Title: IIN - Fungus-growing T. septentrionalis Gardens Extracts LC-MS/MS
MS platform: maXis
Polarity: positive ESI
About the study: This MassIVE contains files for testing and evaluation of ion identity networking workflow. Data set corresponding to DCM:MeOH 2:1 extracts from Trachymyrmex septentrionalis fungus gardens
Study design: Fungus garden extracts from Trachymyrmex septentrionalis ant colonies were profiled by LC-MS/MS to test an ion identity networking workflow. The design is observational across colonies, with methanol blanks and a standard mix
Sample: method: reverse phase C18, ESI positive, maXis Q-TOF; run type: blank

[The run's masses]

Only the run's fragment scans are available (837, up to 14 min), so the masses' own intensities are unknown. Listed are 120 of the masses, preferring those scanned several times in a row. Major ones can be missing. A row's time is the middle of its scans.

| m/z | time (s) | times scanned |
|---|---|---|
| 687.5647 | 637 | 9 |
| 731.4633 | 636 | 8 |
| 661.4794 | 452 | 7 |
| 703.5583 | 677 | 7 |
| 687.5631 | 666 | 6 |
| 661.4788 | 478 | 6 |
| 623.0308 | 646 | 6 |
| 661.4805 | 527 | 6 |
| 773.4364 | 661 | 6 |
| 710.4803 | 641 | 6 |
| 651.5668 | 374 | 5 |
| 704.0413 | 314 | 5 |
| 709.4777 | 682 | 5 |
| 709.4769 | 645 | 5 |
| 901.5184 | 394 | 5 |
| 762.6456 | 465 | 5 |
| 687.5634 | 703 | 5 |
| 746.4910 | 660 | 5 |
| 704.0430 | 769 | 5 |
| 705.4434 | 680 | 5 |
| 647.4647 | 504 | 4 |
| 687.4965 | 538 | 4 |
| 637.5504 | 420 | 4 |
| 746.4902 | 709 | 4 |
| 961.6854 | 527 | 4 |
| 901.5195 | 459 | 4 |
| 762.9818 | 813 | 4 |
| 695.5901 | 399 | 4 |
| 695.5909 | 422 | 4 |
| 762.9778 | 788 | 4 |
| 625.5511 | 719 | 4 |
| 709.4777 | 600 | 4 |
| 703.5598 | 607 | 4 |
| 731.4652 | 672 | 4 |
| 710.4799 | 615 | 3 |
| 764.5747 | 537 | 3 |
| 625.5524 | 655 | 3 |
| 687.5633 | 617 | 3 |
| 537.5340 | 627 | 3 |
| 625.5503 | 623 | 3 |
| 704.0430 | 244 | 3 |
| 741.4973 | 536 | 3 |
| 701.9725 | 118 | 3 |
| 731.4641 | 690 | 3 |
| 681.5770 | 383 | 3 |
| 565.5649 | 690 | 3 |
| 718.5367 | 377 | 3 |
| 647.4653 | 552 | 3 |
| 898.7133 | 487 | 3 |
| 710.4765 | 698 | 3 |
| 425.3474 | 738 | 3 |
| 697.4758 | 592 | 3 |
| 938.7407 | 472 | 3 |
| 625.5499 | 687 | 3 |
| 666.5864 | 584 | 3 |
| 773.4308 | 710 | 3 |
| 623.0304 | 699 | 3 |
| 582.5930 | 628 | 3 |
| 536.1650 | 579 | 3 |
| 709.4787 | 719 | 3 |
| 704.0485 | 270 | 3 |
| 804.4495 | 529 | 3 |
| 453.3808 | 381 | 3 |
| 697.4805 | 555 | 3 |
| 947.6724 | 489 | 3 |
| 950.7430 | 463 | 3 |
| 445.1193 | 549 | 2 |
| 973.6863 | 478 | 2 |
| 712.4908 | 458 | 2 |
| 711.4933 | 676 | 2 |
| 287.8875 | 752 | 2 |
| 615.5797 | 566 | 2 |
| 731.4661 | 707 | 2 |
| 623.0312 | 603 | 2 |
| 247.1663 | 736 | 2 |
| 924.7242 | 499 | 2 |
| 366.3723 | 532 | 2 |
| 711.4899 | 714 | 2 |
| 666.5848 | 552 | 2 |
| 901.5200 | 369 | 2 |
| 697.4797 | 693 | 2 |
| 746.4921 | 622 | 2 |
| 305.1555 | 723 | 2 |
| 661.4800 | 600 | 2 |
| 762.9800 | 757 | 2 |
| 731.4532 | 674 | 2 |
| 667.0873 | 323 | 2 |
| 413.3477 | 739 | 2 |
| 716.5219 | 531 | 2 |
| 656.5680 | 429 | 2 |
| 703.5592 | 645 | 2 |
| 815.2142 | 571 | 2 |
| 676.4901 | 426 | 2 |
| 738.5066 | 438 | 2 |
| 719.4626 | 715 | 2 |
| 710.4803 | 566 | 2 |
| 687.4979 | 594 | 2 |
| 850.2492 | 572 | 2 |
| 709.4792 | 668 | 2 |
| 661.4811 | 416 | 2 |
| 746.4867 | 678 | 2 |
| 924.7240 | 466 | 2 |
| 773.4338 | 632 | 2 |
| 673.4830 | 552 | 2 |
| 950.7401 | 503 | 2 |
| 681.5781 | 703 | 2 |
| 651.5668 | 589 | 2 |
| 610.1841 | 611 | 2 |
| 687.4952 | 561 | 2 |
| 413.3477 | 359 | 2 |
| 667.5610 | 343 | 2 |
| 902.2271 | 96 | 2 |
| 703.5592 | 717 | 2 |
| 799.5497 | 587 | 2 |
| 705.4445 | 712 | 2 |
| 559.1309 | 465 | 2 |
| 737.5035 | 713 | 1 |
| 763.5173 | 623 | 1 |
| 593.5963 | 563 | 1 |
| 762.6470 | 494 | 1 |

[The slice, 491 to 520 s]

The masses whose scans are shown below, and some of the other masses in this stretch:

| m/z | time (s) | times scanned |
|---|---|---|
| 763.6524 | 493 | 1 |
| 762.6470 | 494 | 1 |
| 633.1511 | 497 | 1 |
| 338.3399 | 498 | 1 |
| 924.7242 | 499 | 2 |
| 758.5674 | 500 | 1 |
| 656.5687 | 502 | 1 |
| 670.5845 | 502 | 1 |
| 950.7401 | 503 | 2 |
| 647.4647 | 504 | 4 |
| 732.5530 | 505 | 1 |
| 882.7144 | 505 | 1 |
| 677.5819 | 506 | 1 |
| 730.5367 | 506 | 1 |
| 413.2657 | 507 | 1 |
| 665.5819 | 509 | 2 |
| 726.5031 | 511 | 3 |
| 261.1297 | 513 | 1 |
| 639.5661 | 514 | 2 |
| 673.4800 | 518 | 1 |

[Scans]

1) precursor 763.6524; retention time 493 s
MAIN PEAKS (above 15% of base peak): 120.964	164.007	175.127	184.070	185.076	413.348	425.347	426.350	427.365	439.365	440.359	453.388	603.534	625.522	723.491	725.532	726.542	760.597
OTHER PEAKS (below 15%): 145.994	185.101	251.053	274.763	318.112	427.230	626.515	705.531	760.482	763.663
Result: No annotation.

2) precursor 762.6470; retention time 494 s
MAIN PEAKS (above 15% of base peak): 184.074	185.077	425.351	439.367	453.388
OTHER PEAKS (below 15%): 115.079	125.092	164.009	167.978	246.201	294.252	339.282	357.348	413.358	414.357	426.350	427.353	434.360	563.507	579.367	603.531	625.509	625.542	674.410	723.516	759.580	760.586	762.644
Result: Best ion formula, uncertain: C42H89N3O6P+.
Annotated peaks: 762.644 precursor; 439.367 C22H52N2O4P+; 425.351 C21H50N2O4P+; 357.348 C21H45N2O2+; 184.074 C5H15NO4P+

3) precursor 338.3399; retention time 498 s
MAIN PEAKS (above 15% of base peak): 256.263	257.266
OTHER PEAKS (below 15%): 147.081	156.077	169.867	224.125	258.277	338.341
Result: [M+H]+ of C22H43NO; probably N-cyclohexylhexadecanamide, CCCCCCCCCCCCCCCC(=O)NC1CCCCC1 or a near isomer. Likely class: Fatty Acyls.
Annotated peaks: 338.341 precursor; 258.277 C16H36NO+; 256.263 C16H34NO+

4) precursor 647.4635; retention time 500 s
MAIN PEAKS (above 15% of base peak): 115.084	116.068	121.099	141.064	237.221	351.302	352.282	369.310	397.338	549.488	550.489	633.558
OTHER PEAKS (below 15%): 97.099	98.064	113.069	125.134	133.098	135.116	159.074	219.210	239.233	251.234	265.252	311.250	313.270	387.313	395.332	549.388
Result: Neutral losses: H3PO4 to 549.488. By mass alone: 125.134 C9H17+.

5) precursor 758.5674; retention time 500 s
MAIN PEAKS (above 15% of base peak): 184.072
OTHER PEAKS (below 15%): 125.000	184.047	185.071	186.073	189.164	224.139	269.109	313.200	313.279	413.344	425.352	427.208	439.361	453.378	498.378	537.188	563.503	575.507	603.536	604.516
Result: Lipid: PC 34:2 (C42H80NO8P, [M+H]+). Sum composition; the individual chains are not resolved.
Annotated peaks: 563.503 C36H67O4+; 413.344 C28H45O2+; 313.200 C17H29O5+; 224.139 C9H23NO3P+; 184.072 C5H15NO4P+

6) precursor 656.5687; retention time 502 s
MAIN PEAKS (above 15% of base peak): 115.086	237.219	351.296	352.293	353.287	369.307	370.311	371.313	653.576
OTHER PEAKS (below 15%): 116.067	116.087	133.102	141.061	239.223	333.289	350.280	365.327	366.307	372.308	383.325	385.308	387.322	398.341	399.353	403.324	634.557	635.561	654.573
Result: By mass alone: 133.102 C10H13+, 115.086 C5H11N2O+.

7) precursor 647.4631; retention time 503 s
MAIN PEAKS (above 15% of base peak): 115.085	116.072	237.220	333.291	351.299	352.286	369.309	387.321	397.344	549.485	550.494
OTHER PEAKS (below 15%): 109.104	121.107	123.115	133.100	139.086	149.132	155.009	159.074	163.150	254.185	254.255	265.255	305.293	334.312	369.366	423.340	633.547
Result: Best ion formula, uncertain: C37H63N2O7+.
Annotated peaks: 387.321 C21H43N2O4+; 369.309 C21H41N2O3+; 352.286 C21H38NO3+; 351.299 C21H39N2O2+; 334.312 C22H40NO+; 333.291 C21H37N2O+; 305.293 C20H37N2+; 237.220 C16H29O+; 155.009 C5H3N2O4+; 149.132 C11H17+; 139.086 C7H11N2O+; 133.100 C10H13+; 116.072 C5H10NO2+; 115.085 C5H11N2O+

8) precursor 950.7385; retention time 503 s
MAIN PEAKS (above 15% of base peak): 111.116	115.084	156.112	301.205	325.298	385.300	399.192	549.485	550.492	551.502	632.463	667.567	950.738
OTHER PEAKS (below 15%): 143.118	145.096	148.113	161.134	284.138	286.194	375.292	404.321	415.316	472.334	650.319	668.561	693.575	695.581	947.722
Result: By mass alone: 145.096 C6H13N2O2+, 111.116 C8H15+.

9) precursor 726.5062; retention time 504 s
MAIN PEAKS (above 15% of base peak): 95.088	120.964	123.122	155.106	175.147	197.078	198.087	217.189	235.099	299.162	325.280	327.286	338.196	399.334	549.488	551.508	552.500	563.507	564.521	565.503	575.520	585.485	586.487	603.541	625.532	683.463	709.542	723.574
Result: Best ion formula, uncertain: C40H73NO8P+.
Annotated peaks: 683.463 C38H68O8P+; 585.485 C38H65O4+; 552.500 C34H66NO4+; 549.488 C35H65O4+; 338.196 C18H28NO5+; 327.286 C20H39O3+; 175.147 C13H19+; 155.106 C9H15O2+

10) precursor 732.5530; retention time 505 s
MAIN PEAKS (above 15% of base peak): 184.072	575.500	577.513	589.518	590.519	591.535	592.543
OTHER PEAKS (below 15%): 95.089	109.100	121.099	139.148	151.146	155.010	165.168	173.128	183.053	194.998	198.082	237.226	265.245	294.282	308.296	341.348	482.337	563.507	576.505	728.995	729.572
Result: The ion is C40H79NO8P+. Likely class: Glycerophospholipids.
Annotated peaks: 592.543 C34H75NO4P+; 591.535 C38H71O4+; 589.518 C38H69O4+; 575.500 C37H67O4+; 308.296 C20H38NO+; 184.072 C5H15NO4P+; 155.010 C3H8O5P+; 139.148 C10H19+; 109.100 C8H13+

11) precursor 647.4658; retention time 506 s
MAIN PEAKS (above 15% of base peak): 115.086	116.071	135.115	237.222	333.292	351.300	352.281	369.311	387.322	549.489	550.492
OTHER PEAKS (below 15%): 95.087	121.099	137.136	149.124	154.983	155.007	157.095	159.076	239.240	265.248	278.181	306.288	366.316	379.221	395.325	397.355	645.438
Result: Neutral losses: H3PO4 to 549.489. By mass alone: 116.071 C5H10NO2+, 115.086 C5H11N2O+.

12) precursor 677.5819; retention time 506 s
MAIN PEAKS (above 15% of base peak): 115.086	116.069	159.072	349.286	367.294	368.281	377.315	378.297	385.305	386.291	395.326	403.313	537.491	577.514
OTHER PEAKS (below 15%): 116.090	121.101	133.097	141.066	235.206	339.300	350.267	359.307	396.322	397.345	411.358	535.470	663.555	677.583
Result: By mass alone: 121.101 C9H13+, 115.086 C5H11N2O+. Tentative formulas, best first: C41H77N2O5+, score 0.19.

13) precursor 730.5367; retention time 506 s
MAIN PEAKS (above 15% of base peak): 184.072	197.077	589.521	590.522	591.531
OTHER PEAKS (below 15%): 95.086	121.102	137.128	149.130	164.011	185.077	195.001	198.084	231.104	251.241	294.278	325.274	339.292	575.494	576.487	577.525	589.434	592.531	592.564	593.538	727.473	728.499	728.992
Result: The ion is C40H77NO8P+. Likely class: Glycerophospholipids.
Annotated peaks: 592.564 C38H74NO3+; 589.521 C38H69O4+; 325.274 C20H37O3+; 294.278 C19H36NO+; 184.072 C5H15NO4P+; 164.011 C4H7NO4P+; 121.102 C9H13+; 95.086 C7H11+

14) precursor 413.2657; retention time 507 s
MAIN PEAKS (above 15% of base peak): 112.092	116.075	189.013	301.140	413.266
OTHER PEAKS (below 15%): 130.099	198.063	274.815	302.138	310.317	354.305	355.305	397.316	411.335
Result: Tentatively Diisooctyl phthalate, CC(C)CCCCCOC(=O)c1ccccc1C(=O)OCCCCCC(C)C or a related isomer (C24H38O4, [M+Na]+).

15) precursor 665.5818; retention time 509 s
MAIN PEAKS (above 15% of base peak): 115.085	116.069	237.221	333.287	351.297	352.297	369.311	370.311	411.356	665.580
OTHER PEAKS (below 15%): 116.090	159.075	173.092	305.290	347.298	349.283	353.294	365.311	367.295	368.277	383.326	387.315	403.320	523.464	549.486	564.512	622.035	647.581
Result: C40H77N2O5+; most likely C40H76N2O5 as [M+H]+. No structure assigned. Likely class: Carboxylic acids and derivatives.
Candidates for C40H76N2O5 [M+H]+, with the chance of each: CCCCCCCCCCCCCC(CC(=O)NC(CCCN)C(=O)O)OC(=O)CCCCCCCCCC1CC1CCCCCC 0.13; CCCCCCCCCC=CCCCCCCCC(=O)OC(CCCCCCCC)CCCCCCC(=O)NC(CCCN)C(=O)O 0.11; CCCCCCC=CCCCCCCCC(=O)OC(CCCCCCCCCC)CCCCCCCC(=O)NC(CCCN)C(=O)O 0.03; other 0.73
Annotated peaks: 665.580 precursor; 564.512 C39H66NO+; 549.486 C35H65O4+; 411.356 C24H47N2O3+; 403.320 C21H43N2O5+; 383.326 C22H43N2O3+; 369.311 C21H41N2O3+; 368.277 C21H38NO4+; 367.295 C21H39N2O3+; 353.294 C24H37N2+; 351.297 C21H39N2O2+; 237.221 C16H29O+; 173.092 C7H13N2O3+; 159.075 C6H11N2O3+; 115.085 C5H11N2O+

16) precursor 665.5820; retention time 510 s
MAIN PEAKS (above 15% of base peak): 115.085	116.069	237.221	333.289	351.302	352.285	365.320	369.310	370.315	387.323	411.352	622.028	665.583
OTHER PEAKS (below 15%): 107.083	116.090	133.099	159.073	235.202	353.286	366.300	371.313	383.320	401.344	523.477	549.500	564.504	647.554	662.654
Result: C40H77N2O5+; most likely C40H76N2O5 as [M+H]+. No structure assigned. Likely class: Carboxylic acids and derivatives.
Candidates for C40H76N2O5 [M+H]+, with the chance of each: CCCCCCCCCCCCCC(CC(=O)NC(CCCN)C(=O)O)OC(=O)CCCCCCCCCC1CC1CCCCCC 0.19; CCCCCCCCCC=CCCCCCCCC(=O)OC(CCCCCCCC)CCCCCCC(=O)NC(CCCN)C(=O)O 0.15; other 0.66
Annotated peaks: 665.583 precursor; 387.323 C21H43N2O4+; 369.310 C21H41N2O3+; 366.300 C22H40NO3+; 365.320 C27H41+; 352.285 C21H38NO3+; 333.289 C21H37N2O+; 237.221 C16H29O+; 235.202 C11H27N2O3+

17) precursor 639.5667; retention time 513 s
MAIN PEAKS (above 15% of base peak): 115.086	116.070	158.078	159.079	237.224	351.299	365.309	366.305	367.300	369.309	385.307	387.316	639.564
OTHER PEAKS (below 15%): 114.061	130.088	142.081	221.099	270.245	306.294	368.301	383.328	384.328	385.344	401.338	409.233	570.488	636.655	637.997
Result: C38H75N2O5+; most likely C38H74N2O5 as [M+H]+. No structure assigned. Likely class: Carboxylic acids and derivatives.
Candidates for C38H74N2O5 [M+H]+, with the chance of each: CCCCCCCCCCCCCCCCC(=O)OC(CCCCCCCC)CCCCCCC(=O)NC(CCCN)C(=O)O 0.20; CCCCCCCCCCCCCCCC(=O)OC(CCCCCCCCCCCCCC)CC(=O)NC(CCCN)C(=O)O 0.17; other 0.63
Annotated peaks: 639.564 precursor; 401.338 C22H45N2O4+; 385.344 C22H45N2O3+; 385.307 C21H41N2O4+; 383.328 C22H43N2O3+; 369.309 C21H41N2O3+; 351.299 C21H39N2O2+; 270.245 C16H32NO2+; 159.079 C11H11O+; 116.070 C5H10NO2+; 115.086 C5H11N2O+

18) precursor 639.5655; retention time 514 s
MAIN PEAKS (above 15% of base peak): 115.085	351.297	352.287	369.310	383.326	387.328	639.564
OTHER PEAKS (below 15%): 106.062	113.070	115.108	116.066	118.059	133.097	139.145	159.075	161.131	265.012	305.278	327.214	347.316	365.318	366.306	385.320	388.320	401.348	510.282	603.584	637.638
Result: Best ion formula, uncertain: C38H75N2O5+.
Candidates for C38H74N2O5 [M+H]+, with the chance of each: CCCCCCCCCCCCCCCCC(=O)OC(CCCCCCCC)CCCCCCC(=O)NC(CCCN)C(=O)O 0.20; CCCCCCCCCCCCCCCC(=O)OC(CCCCCCCCCCCCCC)CC(=O)NC(CCCN)C(=O)O 0.12; other 0.68
Annotated peaks: 639.564 precursor; 383.326 C22H43N2O3+; 369.310 C21H41N2O3+; 365.318 C22H41N2O2+; 352.287 C21H38NO3+; 347.316 C20H43O4+; 327.214 C18H31O5+; 305.278 C16H37N2O3+; 133.097 C5H13N2O2+; 115.085 C5H11N2O+; 113.070 C5H9N2O+

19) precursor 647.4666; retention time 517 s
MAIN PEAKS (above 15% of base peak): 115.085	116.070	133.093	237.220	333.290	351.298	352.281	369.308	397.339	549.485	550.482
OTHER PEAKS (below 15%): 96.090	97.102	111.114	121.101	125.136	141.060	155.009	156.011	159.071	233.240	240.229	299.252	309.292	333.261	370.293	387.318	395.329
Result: By mass alone: 121.101 C9H13+, 116.070 C5H10NO2+, 115.085 C5H11N2O+, 97.102 C7H13+.

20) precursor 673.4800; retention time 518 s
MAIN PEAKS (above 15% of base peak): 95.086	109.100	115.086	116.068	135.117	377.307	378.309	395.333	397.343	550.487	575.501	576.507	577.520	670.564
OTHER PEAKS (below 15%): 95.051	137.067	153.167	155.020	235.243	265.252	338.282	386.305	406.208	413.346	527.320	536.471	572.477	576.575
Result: C37H70O8P+; most likely C37H69O8P as [M+H]+. No structure assigned. Likely class: Glycerophospholipids.
Annotated peaks: 577.520 C37H69O4+; 575.501 C37H67O4+; 377.307 C24H41O3+; 265.252 C18H33O+; 235.243 C17H31+; 135.117 C10H15+; 109.100 C8H13+; 95.086 C7H11+

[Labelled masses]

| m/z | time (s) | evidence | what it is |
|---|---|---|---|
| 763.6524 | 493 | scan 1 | unlabelled |
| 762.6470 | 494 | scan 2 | tentatively C42H89N3O6P+ |
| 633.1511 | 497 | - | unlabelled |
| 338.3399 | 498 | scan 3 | likely N-cyclohexylhexadecanamide or an isomer, C22H43NO [M+H]+, usually a lab contaminant |
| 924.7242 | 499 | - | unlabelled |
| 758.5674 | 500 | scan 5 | PC 34:2, C42H80NO8P [M+H]+ |
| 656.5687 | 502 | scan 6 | unlabelled |
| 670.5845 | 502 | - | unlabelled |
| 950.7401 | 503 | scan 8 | unlabelled |
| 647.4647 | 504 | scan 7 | tentatively C37H63N2O7+ |
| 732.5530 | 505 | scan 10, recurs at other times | C40H79NO8P+ (perhaps background, or a peak's tail) |
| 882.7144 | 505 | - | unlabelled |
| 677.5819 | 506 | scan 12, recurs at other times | unlabelled (perhaps background, or a peak's tail) |
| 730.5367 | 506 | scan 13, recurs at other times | C40H77NO8P+ (perhaps background, or a peak's tail) |
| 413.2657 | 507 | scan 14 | tentatively Diisooctyl phthalate or an isomer, C24H38O4 [M+Na]+, usually a lab contaminant |
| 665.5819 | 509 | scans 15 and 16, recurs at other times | probably C40H76N2O5 [M+H]+ (perhaps background, or a peak's tail) |
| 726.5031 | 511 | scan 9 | tentatively C40H73NO8P+ |
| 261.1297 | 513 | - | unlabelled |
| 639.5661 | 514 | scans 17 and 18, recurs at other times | probably C38H74N2O5 [M+H]+ (perhaps background, or a peak's tail) |
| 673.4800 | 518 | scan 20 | probably C37H69O8P [M+H]+ |